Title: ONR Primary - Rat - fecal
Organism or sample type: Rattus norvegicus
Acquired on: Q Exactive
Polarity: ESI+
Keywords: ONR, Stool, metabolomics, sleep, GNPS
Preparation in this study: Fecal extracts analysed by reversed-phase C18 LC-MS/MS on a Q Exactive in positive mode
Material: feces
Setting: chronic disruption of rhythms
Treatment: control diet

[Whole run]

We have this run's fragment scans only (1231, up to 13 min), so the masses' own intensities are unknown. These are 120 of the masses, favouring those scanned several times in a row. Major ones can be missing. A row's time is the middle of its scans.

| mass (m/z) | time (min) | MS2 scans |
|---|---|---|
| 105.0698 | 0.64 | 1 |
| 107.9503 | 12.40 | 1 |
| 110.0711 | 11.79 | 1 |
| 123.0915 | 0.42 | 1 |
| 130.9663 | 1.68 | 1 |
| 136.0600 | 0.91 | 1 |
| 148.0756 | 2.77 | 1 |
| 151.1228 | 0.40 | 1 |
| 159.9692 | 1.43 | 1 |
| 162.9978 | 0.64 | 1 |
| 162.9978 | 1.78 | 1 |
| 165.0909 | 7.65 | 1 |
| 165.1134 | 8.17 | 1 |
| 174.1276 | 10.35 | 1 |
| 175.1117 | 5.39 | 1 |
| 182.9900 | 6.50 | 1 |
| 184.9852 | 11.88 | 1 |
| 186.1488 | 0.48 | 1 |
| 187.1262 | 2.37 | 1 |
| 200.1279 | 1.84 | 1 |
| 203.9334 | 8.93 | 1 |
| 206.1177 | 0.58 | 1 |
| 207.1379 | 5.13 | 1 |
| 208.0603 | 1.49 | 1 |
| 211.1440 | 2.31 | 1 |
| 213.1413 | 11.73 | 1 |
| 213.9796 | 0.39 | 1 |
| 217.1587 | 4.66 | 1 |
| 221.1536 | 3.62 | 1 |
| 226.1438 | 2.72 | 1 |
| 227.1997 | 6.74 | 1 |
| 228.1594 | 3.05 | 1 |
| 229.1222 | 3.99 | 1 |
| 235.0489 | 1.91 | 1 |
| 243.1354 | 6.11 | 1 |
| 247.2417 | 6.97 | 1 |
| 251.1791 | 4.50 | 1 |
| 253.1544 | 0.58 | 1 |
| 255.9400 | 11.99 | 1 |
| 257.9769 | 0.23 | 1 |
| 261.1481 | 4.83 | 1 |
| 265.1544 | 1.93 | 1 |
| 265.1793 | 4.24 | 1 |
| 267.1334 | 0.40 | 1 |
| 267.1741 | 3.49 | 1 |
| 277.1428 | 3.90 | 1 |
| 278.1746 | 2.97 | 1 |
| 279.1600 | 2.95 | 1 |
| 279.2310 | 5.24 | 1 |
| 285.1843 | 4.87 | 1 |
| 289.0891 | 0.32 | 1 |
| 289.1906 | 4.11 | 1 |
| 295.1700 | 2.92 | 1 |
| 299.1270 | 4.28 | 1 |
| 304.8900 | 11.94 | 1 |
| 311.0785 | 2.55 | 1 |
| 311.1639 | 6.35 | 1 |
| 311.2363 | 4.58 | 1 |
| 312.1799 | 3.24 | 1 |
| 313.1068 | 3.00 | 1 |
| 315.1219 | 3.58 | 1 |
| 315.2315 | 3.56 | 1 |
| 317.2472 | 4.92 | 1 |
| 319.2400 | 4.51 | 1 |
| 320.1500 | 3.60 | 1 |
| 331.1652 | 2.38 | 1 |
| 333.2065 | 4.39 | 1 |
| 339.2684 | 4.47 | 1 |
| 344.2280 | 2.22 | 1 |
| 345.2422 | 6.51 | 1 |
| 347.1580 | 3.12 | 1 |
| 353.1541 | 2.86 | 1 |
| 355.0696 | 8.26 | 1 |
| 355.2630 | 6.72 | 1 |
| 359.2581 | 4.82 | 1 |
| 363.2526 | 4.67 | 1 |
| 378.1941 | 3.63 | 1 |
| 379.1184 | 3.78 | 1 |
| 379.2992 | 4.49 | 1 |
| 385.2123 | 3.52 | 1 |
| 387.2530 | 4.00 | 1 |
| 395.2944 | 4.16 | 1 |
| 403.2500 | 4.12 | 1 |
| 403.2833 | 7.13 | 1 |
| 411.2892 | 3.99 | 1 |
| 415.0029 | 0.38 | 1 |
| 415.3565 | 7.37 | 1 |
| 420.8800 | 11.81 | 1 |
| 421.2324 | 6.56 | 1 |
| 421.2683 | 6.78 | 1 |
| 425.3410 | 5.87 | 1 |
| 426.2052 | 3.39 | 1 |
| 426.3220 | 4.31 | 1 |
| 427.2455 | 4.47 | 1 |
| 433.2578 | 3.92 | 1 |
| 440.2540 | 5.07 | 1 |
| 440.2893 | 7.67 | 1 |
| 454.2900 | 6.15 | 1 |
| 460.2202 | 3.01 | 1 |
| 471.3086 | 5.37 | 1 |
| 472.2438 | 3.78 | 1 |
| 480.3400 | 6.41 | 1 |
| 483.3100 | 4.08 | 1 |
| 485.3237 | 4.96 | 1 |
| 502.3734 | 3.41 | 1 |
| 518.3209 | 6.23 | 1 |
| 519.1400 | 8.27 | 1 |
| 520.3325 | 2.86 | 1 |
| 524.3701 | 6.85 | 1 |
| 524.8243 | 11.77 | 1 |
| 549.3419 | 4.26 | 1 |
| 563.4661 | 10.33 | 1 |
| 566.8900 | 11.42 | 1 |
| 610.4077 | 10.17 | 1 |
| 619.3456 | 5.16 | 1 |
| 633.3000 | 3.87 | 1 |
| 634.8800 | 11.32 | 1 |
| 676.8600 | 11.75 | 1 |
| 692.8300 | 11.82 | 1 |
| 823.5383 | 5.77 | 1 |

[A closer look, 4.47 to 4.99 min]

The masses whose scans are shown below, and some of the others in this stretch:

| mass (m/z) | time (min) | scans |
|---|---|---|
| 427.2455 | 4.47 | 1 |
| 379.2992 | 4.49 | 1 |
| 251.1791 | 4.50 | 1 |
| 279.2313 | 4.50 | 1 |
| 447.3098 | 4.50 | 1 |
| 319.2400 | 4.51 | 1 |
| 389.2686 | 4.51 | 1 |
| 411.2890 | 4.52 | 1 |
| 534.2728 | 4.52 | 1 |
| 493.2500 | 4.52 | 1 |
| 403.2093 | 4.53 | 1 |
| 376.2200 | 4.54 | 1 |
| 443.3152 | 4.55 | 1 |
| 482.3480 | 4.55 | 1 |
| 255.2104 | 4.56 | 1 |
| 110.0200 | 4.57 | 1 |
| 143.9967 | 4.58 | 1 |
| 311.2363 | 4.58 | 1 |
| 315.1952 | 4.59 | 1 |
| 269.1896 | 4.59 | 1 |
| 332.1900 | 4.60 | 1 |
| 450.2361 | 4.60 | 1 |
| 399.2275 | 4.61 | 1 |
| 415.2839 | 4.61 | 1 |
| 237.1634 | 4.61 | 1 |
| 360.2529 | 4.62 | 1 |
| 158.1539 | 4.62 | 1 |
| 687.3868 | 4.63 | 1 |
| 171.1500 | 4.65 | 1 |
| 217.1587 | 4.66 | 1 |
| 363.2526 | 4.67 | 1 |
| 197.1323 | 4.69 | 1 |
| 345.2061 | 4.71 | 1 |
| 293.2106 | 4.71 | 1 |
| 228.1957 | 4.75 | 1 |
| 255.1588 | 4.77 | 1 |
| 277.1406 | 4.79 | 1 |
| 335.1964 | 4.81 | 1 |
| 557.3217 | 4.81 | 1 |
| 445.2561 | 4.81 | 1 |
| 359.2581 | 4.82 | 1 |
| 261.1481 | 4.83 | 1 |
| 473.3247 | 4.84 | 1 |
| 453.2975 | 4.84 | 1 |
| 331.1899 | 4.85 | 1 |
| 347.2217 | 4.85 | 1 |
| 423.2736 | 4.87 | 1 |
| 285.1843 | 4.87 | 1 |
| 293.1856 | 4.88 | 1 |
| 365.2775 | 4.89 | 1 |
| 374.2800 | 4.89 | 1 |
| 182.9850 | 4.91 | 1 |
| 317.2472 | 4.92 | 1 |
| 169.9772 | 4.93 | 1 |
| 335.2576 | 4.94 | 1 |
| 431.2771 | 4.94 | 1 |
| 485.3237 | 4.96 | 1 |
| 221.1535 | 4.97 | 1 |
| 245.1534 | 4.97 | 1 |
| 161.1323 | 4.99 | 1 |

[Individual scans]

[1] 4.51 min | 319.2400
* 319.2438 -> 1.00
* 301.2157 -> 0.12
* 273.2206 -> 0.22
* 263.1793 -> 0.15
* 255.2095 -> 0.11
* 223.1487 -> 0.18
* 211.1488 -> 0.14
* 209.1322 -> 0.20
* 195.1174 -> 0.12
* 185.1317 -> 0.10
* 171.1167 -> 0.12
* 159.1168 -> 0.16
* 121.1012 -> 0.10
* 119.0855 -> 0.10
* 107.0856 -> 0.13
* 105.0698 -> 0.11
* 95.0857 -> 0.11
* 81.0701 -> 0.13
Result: Tentative composition C24H31+. A better scan would help confirm this.
Peak assignments:
  319.2438 = precursor
  263.1793 = C20H23+ loss of C4H8
  223.1487 = C17H19+ loss of C7H12
  211.1488 = C16H19+ loss of C8H12
  209.1322 = C16H17+ loss of C8H14
  195.1174 = C15H15+ loss of C9H16
  185.1317 = C14H17+ loss of C10H14
  171.1167 = C13H15+ loss of C11H16
  159.1168 = C12H15+ loss of C12H16
  121.1012 = C9H13+ loss of C15H18
  119.0855 = C9H11+
  107.0856 = C8H11+
  105.0698 = C8H9+
  95.0857 = C7H11+
  81.0701 = C6H9+

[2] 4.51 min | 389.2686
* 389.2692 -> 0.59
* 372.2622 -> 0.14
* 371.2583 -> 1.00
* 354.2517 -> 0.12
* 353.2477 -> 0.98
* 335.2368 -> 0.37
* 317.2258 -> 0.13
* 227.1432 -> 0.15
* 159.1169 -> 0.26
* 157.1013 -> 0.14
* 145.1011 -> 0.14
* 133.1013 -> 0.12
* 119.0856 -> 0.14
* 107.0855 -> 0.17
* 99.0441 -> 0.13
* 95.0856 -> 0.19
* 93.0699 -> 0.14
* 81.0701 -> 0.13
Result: Ion C24H37O4+, likely [M+H-2H2O]+ of C24H40O6; structure open. Class: Steroids and steroid derivatives.
Candidates, with the chance of each:
  3beta,7alpha,12alpha-Trihydroxychol-5-en-24-oic Acid, CC(CCC(=O)O)C1CCC2C3C(O)C=C4CC(O)CCC4(C)C3CC(O)C12C as [M+H-H2O]+: 11%
  CC(CCC(=O)O)C1CCC2C3C(O)C(O)C4CC(O)CCC4(C)C3CC(O)C12C as [M+H-2H2O]+: 5%
  CC(CCC(=O)O)C1CCC2C3C(=O)C(O)C4CC(O)CCC4(C)C3CCC12C as [M+H-H2O]+: 4%
  other: 80%
Peak assignments:
  389.2692 = precursor
  371.2583 = C24H35O3+ loss of H2O
  353.2477 = C24H33O2+ loss of 2 H2O
  335.2368 = C24H31O+ loss of 3 H2O
  317.2258 = C24H29+
  227.1432 = C16H19O+ loss of C8H18O3
  159.1169 = C12H15+
  157.1013 = C12H13+
  145.1011 = C11H13+
  133.1013 = C10H13+
  119.0856 = C9H11+
  107.0855 = C8H11+
  99.0441 = C5H7O2+
  95.0856 = C7H11+
  93.0699 = C7H9+
  81.0701 = C6H9+

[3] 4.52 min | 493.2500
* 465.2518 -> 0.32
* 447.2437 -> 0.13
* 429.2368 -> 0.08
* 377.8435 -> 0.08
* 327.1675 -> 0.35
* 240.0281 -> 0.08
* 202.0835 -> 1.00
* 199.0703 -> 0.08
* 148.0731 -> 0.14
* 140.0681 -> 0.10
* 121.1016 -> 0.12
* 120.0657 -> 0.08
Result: Losses from the precursor: CH2O2 to 447.2437. Small ions: 121.1016 C9H13+, 120.0657 C4H10NO3+. Formula: undetermined. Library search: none.

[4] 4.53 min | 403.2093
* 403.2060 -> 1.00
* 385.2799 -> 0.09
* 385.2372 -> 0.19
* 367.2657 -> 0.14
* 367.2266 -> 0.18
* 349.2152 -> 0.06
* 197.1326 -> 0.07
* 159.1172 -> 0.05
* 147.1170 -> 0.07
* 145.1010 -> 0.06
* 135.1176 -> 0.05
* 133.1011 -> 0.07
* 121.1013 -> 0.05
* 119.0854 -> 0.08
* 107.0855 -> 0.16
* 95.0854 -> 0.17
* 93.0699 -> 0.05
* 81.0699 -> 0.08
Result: Small ions: 159.1172 C12H15+, 147.1170 C11H15+, 145.1010 C11H13+, 135.1176 C10H15+, 133.1011 C10H13+, 121.1013 C9H13+, 119.0854 C9H11+, 107.0855 C8H11+, 95.0854 C7H11+, 93.0699 C7H9+, 81.0699 C6H9+. Formula: undetermined. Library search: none.

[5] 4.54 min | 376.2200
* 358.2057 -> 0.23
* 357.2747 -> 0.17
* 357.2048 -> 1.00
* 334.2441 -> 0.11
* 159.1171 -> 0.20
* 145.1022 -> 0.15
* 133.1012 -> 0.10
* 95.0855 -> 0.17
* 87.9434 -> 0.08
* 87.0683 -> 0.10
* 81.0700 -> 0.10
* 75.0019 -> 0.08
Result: Small ions: 159.1171 C12H15+, 133.1012 C10H13+, 95.0855 C7H11+, 81.0700 C6H9+. Formula: undetermined. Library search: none.

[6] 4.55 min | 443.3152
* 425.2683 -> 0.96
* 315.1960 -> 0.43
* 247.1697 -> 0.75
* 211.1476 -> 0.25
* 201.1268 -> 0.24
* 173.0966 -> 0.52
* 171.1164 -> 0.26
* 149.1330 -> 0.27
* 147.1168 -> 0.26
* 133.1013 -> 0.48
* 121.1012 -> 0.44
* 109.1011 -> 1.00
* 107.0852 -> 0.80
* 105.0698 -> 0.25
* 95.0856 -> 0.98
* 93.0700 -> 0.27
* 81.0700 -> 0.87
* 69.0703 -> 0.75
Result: Small ions: 171.1164 C13H15+, 149.1330 C11H17+, 147.1168 C11H15+, 133.1013 C10H13+, 121.1012 C9H13+, 109.1011 C8H13+, 107.0852 C8H11+, 105.0698 C8H9+, 95.0856 C7H11+, 93.0700 C7H9+, 81.0700 C6H9+, 69.0703 C5H9+. Formula: undetermined. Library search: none.

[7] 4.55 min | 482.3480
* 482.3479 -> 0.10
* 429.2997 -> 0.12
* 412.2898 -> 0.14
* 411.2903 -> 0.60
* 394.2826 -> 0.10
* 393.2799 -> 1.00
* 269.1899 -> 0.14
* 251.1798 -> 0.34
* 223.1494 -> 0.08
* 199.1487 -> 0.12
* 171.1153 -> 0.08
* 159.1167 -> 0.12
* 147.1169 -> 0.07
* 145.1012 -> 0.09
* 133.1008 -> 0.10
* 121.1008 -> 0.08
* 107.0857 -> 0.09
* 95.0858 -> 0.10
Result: Ion C27H48NO6+, likely [M+NH4]+ of C27H44O6; structure open. Class: Steroids and steroid derivatives.
Peak assignments:
  482.3479 = precursor
  429.2997 = C27H41O4+ loss of 2 H2O + NH3
  411.2903 = C27H39O3+
  393.2799 = C27H37O2+
  251.1798 = C19H23+
  199.1487 = C15H19+
  159.1167 = C12H15+
  147.1169 = C11H15+
  145.1012 = C11H13+
  133.1008 = C10H13+
  121.1008 = C9H13+
  107.0857 = C8H11+
  95.0858 = C7H11+

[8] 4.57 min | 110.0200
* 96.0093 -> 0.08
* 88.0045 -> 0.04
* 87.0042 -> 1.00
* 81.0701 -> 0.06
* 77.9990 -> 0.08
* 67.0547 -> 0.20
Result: Formula: undetermined. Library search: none.

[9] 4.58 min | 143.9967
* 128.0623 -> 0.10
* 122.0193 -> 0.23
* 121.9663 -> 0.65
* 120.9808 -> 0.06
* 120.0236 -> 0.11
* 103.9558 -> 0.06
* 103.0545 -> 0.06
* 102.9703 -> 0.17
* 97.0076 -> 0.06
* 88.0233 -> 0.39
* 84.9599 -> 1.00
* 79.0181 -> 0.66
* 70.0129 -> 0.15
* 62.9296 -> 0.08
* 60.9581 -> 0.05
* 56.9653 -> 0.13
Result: Reads as inorganic or metal-containing ion. A better scan would help confirm this.

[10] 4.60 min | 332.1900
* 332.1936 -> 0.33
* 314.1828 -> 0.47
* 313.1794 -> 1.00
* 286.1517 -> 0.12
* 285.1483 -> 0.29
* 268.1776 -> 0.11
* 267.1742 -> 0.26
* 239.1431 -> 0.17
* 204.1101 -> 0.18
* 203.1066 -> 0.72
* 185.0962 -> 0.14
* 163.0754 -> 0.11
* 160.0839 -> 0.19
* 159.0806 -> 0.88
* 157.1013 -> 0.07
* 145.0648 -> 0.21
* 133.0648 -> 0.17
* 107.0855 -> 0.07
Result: Likely calcium adduct ion: CaC18H30NO2+.

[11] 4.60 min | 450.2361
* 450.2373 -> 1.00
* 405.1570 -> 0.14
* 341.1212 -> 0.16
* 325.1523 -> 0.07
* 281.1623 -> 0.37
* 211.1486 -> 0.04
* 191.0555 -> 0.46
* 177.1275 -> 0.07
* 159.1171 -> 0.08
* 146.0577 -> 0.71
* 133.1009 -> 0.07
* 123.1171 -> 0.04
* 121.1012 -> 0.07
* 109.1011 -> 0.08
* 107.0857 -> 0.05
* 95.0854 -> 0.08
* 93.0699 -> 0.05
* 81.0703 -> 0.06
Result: Small ions: 159.1171 C12H15+, 133.1009 C10H13+, 123.1171 C9H15+, 121.1012 C9H13+, 109.1011 C8H13+, 107.0857 C8H11+, 95.0854 C7H11+, 93.0699 C7H9+, 81.0703 C6H9+. Formula: undetermined. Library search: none.

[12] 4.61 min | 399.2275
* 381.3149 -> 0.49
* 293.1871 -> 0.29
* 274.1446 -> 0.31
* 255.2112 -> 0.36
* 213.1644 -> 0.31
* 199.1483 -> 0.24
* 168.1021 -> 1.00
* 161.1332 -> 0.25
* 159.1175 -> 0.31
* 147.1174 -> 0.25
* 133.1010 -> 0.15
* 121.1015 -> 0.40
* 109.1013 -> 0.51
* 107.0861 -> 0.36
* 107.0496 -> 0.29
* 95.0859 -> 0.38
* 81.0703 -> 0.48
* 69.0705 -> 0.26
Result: Ion C23H31N2O4+, likely [M+H]+ of C23H30N2O4; structure open.
Peak assignments:
  293.1871 = C16H25N2O3+ loss of C7H6O
  274.1446 = C16H20NO3+ loss of C7H11NO
  255.2112 = C19H27+ loss of C4H4N2O4
  213.1644 = C16H21+ loss of C7H10N2O4
  199.1483 = C15H19+
  168.1021 = C9H14NO2+
  161.1332 = C12H17+
  159.1175 = C12H15+
  147.1174 = C11H15+
  133.1010 = C10H13+
  121.1015 = C9H13+
  109.1013 = C8H13+
  107.0861 = C8H11+
  107.0496 = C7H7O+
  95.0859 = C7H11+
  81.0703 = C6H9+
  69.0705 = C5H9+

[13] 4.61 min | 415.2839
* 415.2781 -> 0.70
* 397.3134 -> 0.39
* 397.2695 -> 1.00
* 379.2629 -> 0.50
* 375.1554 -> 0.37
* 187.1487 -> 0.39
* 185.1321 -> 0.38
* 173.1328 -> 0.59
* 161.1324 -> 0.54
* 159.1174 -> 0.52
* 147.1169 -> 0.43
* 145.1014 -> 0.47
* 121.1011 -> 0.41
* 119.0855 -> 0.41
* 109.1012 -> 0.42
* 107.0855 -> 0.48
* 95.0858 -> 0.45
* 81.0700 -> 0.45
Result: Losses from the precursor: 2 H2O to 379.2629. Small ions: 173.1328 C13H17+, 161.1324 C12H17+, 159.1174 C12H15+, 147.1169 C11H15+, 145.1014 C11H13+, 121.1011 C9H13+, 119.0855 C9H11+, 109.1012 C8H13+, 107.0855 C8H11+, 95.0858 C7H11+, 81.0700 C6H9+. Formula: undetermined. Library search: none.

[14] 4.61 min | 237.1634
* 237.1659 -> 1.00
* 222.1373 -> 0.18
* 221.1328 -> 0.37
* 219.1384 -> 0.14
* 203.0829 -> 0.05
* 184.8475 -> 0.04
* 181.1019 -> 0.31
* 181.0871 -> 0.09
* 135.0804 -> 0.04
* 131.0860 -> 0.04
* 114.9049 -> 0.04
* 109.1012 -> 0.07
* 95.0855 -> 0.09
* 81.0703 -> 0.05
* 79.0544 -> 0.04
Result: Losses from the precursor: C4H8 to 181.1019. Small ions: 131.0860 C10H11+, 109.1012 C8H13+, 95.0855 C7H11+, 81.0703 C6H9+, 79.0544 C6H7+. Formula: undetermined. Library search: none.

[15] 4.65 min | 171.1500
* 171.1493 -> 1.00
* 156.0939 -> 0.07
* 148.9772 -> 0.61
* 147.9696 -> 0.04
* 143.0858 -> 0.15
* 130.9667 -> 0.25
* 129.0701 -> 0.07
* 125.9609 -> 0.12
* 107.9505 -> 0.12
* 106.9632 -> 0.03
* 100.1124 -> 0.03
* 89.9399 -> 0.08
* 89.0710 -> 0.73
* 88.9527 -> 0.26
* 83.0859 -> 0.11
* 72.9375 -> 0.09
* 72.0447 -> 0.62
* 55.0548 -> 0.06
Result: Ion formula C9H19N2O+; adduct and structure open.

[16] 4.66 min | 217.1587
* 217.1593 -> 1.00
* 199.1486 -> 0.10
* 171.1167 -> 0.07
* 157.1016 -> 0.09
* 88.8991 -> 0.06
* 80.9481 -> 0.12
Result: Ion formula C15H21O+; adduct and structure open.
Candidates for C15H20O [M+H]+, with the chance of each:
  10,11-epoxycalamenene, Cc1ccc2c(c1)C1CCC2(C)OC1(C)C: 8%
  Cc1ccc2c(c1)C(C(C)C)CC=C2CO: 4%
  other: 88%
Peak assignments:
  217.1593 = precursor
  199.1486 = C15H19+ loss of H2O
  171.1167 = C13H15+ loss of C2H6O
  157.1016 = C12H13+ loss of C3H8O

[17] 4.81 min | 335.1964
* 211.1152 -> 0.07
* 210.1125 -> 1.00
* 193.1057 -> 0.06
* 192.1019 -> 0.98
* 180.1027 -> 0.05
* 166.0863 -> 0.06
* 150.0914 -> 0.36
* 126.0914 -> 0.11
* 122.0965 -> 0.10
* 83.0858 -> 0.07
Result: Tentative composition C18H27N2O4+.
Peak assignments:
  210.1125 = C11H16NO3+ loss of C7H11NO
  192.1019 = C11H14NO2+ loss of C7H13NO2
  180.1027 = C10H14NO2+ loss of C8H13NO2
  166.0863 = C9H12NO2+ loss of C9H15NO2
  150.0914 = C9H12NO+ loss of C9H15NO3
  126.0914 = C7H12NO+
  122.0965 = C8H12N+
  83.0858 = C6H11+

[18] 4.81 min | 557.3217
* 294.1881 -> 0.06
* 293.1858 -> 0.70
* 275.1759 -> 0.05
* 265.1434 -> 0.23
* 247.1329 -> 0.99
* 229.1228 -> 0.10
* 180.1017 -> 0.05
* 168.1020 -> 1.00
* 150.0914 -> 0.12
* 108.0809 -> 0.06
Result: Small ions: 150.0914 C9H12NO+, 108.0809 C7H10N+. Formula candidates: C31H45N2O7+ 0.45; C26H50N2NaO7S+ 0.11. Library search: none.

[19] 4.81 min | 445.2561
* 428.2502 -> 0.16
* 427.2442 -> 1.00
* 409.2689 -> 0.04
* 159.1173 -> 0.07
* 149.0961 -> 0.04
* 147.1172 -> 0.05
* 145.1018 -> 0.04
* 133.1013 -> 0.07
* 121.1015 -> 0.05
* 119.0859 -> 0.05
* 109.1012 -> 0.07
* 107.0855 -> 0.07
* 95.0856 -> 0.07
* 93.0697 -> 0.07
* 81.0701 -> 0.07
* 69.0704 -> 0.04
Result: Ion C24H38NaO6+, likely [M+Na]+ of C24H38O6; structure open.
Peak assignments:
  427.2442 = C24H36NaO5+ loss of H2O
  159.1173 = C12H15+
  149.0961 = C10H13O+
  147.1172 = C11H15+
  145.1018 = C11H13+
  133.1013 = C10H13+
  121.1015 = C9H13+
  119.0859 = C9H11+
  109.1012 = C8H13+
  107.0855 = C8H11+
  95.0856 = C7H11+
  93.0697 = C7H9+
  81.0701 = C6H9+
  69.0704 = C5H9+

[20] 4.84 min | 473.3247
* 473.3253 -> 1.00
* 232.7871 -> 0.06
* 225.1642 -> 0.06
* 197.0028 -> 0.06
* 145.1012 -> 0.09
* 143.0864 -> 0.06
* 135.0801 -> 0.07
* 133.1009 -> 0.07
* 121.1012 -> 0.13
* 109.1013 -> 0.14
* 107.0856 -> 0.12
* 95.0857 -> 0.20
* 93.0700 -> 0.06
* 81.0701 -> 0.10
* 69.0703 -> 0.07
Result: Tentative composition C29H45O5+. A better scan would help confirm this.
Peak assignments:
  473.3253 = precursor
  225.1642 = C17H21+
  145.1012 = C11H13+
  143.0864 = C11H11+
  135.0801 = C9H11O+
  133.1009 = C10H13+
  121.1012 = C9H13+
  109.1013 = C8H13+
  107.0856 = C8H11+
  95.0857 = C7H11+
  93.0700 = C7H9+
  81.0701 = C6H9+
  69.0703 = C5H9+

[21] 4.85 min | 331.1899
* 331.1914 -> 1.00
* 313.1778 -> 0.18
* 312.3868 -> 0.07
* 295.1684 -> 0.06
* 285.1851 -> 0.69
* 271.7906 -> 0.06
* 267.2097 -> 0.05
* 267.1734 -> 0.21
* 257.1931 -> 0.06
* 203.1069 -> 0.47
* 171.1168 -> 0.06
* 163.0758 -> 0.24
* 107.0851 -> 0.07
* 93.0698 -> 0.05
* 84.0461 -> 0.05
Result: [M+H]+ of C20H26O4; a weak lead is 15-Hydroxy-7-oxodehydroabietic acid, CC(C)(O)c1ccc2c(c1)C(=O)CC1C(C)(C(=O)O)CCCC21C or something close to it. Class: Prenol lipids.
Candidates for C20H26O4 [M+H]+, with the chance of each:
  15-Hydroxy-7-oxodehydroabietic acid, CC(C)(O)c1ccc2c(c1)C(=O)CC1C(C)(C(=O)O)CCCC21C: 22%
  CC1C2=CC(=O)OC2=CC2C1CCC1C(C)(C(=O)O)CCCC21C: 4%
  CC(C)C1=CC(=O)C2=C(CCC3C(C)(C(=O)O)CCCC23C)C1=O: 4%
  other: 70%
Peak assignments:
  331.1914 = precursor
  295.1684 = C20H23O2+ loss of 2 H2O
  285.1851 = C19H25O2+ loss of CH2O2
  267.1734 = C19H23O+ loss of CH2O2 + H2O
  203.1069 = C13H15O2+ loss of C7H12O2
  171.1168 = C13H15+ loss of C7H12O4
  163.0758 = C10H11O2+ loss of C10H16O2
  107.0851 = C8H11+
  93.0698 = C7H9+

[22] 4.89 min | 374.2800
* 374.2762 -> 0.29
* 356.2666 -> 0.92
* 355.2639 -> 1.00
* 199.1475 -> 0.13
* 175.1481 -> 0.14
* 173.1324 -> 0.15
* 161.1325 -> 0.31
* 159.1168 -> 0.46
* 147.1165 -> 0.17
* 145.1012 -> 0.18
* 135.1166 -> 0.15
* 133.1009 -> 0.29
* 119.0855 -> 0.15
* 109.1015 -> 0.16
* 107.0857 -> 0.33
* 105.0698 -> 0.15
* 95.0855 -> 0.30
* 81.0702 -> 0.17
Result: Small ions: 173.1324 C13H17+, 161.1325 C12H17+, 159.1168 C12H15+, 147.1165 C11H15+, 145.1012 C11H13+, 135.1166 C10H15+, 133.1009 C10H13+, 119.0855 C9H11+, 109.1015 C8H13+, 107.0857 C8H11+, 105.0698 C8H9+, 95.0855 C7H11+, 81.0702 C6H9+. Formula: undetermined. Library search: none.

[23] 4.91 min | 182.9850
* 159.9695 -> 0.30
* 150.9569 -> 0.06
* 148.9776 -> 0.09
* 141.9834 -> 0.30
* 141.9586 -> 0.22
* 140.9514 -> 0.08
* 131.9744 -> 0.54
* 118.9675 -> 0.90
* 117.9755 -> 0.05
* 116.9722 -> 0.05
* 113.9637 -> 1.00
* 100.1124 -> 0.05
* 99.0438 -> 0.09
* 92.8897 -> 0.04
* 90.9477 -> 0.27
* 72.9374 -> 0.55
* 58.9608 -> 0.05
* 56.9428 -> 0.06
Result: Reads as inorganic or metal-containing ion.

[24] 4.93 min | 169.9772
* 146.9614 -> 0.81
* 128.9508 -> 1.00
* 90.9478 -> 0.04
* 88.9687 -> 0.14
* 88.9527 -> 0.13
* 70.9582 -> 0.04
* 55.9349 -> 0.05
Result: Reads as inorganic or metal-containing ion.

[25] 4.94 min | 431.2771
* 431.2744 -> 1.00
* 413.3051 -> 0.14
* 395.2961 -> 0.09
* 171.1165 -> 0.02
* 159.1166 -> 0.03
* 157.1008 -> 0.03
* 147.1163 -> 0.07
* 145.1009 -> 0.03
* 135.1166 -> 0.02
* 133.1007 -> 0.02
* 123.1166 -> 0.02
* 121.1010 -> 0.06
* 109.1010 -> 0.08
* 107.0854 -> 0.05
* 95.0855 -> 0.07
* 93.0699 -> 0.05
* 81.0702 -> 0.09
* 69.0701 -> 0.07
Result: Tentative composition C24H40NaO5+.
Candidates for C24H40O5 [M+Na]+, with the chance of each:
  cholic acid, CC(CCC(=O)O)C1CCC2C3C(O)CC4CC(O)CCC4(C)C3CC(O)C12C: 11%
  3alpha,11beta,12beta-Trihydroxy-5beta-cholan-24-oic Acid, CC(CCC(=O)O)C1CCC2C3CCC4CC(O)CCC4(C)C3C(O)C(O)C12C: 6%
  1,3,12-Trihydroxycholan-24-oic acid, CC(CCC(=O)O)C1CCC2C3CCC4CC(O)CC(O)C4(C)C3CC(O)C12C: 4%
  CC(CCC(=O)O)C1(O)CCC2C3C(O)CC4CC(O)CCC4(C)C3CCC21C: 3%
  other: 76%
Peak assignments:
  431.2744 = precursor
  171.1165 = C13H15+
  159.1166 = C12H15+
  157.1008 = C12H13+
  147.1163 = C11H15+
  145.1009 = C11H13+
  135.1166 = C10H15+
  133.1007 = C10H13+
  123.1166 = C9H15+
  121.1010 = C9H13+
  109.1010 = C8H13+
  107.0854 = C8H11+
  95.0855 = C7H11+
  93.0699 = C7H9+
  81.0702 = C6H9+
  69.0701 = C5H9+

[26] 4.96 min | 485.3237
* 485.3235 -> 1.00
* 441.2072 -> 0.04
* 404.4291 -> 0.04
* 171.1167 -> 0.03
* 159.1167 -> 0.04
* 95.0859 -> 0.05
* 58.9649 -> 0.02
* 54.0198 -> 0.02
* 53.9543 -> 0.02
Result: Tentative composition C28H46NaO5+. A better scan would help confirm this.

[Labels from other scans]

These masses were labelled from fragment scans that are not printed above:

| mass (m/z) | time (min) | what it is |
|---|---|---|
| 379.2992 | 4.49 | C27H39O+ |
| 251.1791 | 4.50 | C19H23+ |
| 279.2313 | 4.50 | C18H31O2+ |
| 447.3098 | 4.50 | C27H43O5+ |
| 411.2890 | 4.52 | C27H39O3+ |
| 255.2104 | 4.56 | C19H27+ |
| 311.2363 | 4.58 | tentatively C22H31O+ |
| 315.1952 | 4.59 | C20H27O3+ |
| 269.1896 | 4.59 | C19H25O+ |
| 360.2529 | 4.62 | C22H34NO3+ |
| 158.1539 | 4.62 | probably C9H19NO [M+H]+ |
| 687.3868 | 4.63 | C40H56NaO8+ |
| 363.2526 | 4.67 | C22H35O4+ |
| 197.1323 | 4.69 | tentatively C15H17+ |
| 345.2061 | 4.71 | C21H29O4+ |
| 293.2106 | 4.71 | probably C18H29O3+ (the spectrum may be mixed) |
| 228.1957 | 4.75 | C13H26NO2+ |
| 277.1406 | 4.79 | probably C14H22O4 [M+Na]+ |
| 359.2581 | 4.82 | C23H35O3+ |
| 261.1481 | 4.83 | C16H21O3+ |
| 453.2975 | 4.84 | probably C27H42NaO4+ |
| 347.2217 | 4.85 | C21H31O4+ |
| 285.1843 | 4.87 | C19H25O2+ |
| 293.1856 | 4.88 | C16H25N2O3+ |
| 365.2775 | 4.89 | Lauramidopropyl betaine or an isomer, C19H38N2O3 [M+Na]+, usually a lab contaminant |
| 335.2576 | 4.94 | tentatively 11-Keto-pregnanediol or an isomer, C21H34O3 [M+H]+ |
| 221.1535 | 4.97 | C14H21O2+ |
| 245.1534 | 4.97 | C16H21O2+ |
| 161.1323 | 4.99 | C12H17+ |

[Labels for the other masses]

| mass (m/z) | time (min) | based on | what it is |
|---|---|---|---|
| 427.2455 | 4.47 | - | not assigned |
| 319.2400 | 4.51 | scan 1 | tentatively C24H31+ |
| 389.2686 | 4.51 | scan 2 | probably C24H40O6 [M+H-2H2O]+ |
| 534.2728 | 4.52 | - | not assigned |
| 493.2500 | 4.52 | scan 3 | not assigned |
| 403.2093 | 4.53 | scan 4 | not assigned |
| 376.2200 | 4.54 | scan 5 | not assigned |
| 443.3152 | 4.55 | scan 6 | not assigned |
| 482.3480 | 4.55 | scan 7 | probably C27H44O6 [M+NH4]+ |
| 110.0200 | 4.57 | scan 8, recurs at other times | not assigned (perhaps background, or a peak's tail) |
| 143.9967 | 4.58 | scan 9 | probably an inorganic or metal-containing ion |
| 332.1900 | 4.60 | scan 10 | probably a calcium adduct ion |
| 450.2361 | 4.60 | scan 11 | not assigned |
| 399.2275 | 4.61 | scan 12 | probably C23H30N2O4 [M+H]+ |
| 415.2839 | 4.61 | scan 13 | not assigned |
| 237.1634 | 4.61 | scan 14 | not assigned |
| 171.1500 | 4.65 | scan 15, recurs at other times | probably C9H19N2O+ (perhaps background, or a peak's tail) |
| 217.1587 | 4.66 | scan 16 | C15H21O+ |
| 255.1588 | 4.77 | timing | probably [M+H]+ of the molecule that gives 277.1406 (C14H22O4) |
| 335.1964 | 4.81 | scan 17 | tentatively C18H27N2O4+ |
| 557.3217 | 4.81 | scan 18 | not assigned |
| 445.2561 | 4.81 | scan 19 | probably C24H38O6 [M+Na]+ |
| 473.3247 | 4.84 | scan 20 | tentatively C29H45O5+ |
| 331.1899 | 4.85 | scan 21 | tentatively 15-Hydroxy-7-oxodehydroabietic acid or an isomer, C20H26O4 [M+H]+ |
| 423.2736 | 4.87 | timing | probably [M+H]+ of the molecule that gives 445.2561 (C24H38O6) |
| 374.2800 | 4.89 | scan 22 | not assigned |
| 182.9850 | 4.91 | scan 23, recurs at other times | probably an inorganic or metal-containing ion (perhaps background, or a peak's tail) |
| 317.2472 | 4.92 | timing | probably [M+H-H2O]+ of the molecule that gives 335.2576 (tentatively 11-Keto-pregnanediol or an isomer) |
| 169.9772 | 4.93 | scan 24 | probably an inorganic or metal-containing ion |
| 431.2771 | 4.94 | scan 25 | tentatively C24H40NaO5+ |
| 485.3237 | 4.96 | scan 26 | tentatively C28H46NaO5+ |

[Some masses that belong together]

- At 4.79 min, 2 masses probably come from one molecule, C14H22O4: 277.1406 [M+Na]+ and 255.1588 [M+H]+.
- At 4.81 min, 2 masses probably come from one molecule, C24H38O6: 445.2561 [M+Na]+ and 423.2736 [M+H]+.
- At 4.94 min, 2 masses probably come from one molecule, tentatively 11-Keto-pregnanediol or an isomer (C21H34O3): 335.2576 [M+H]+ and 317.2472 [M+H-H2O]+.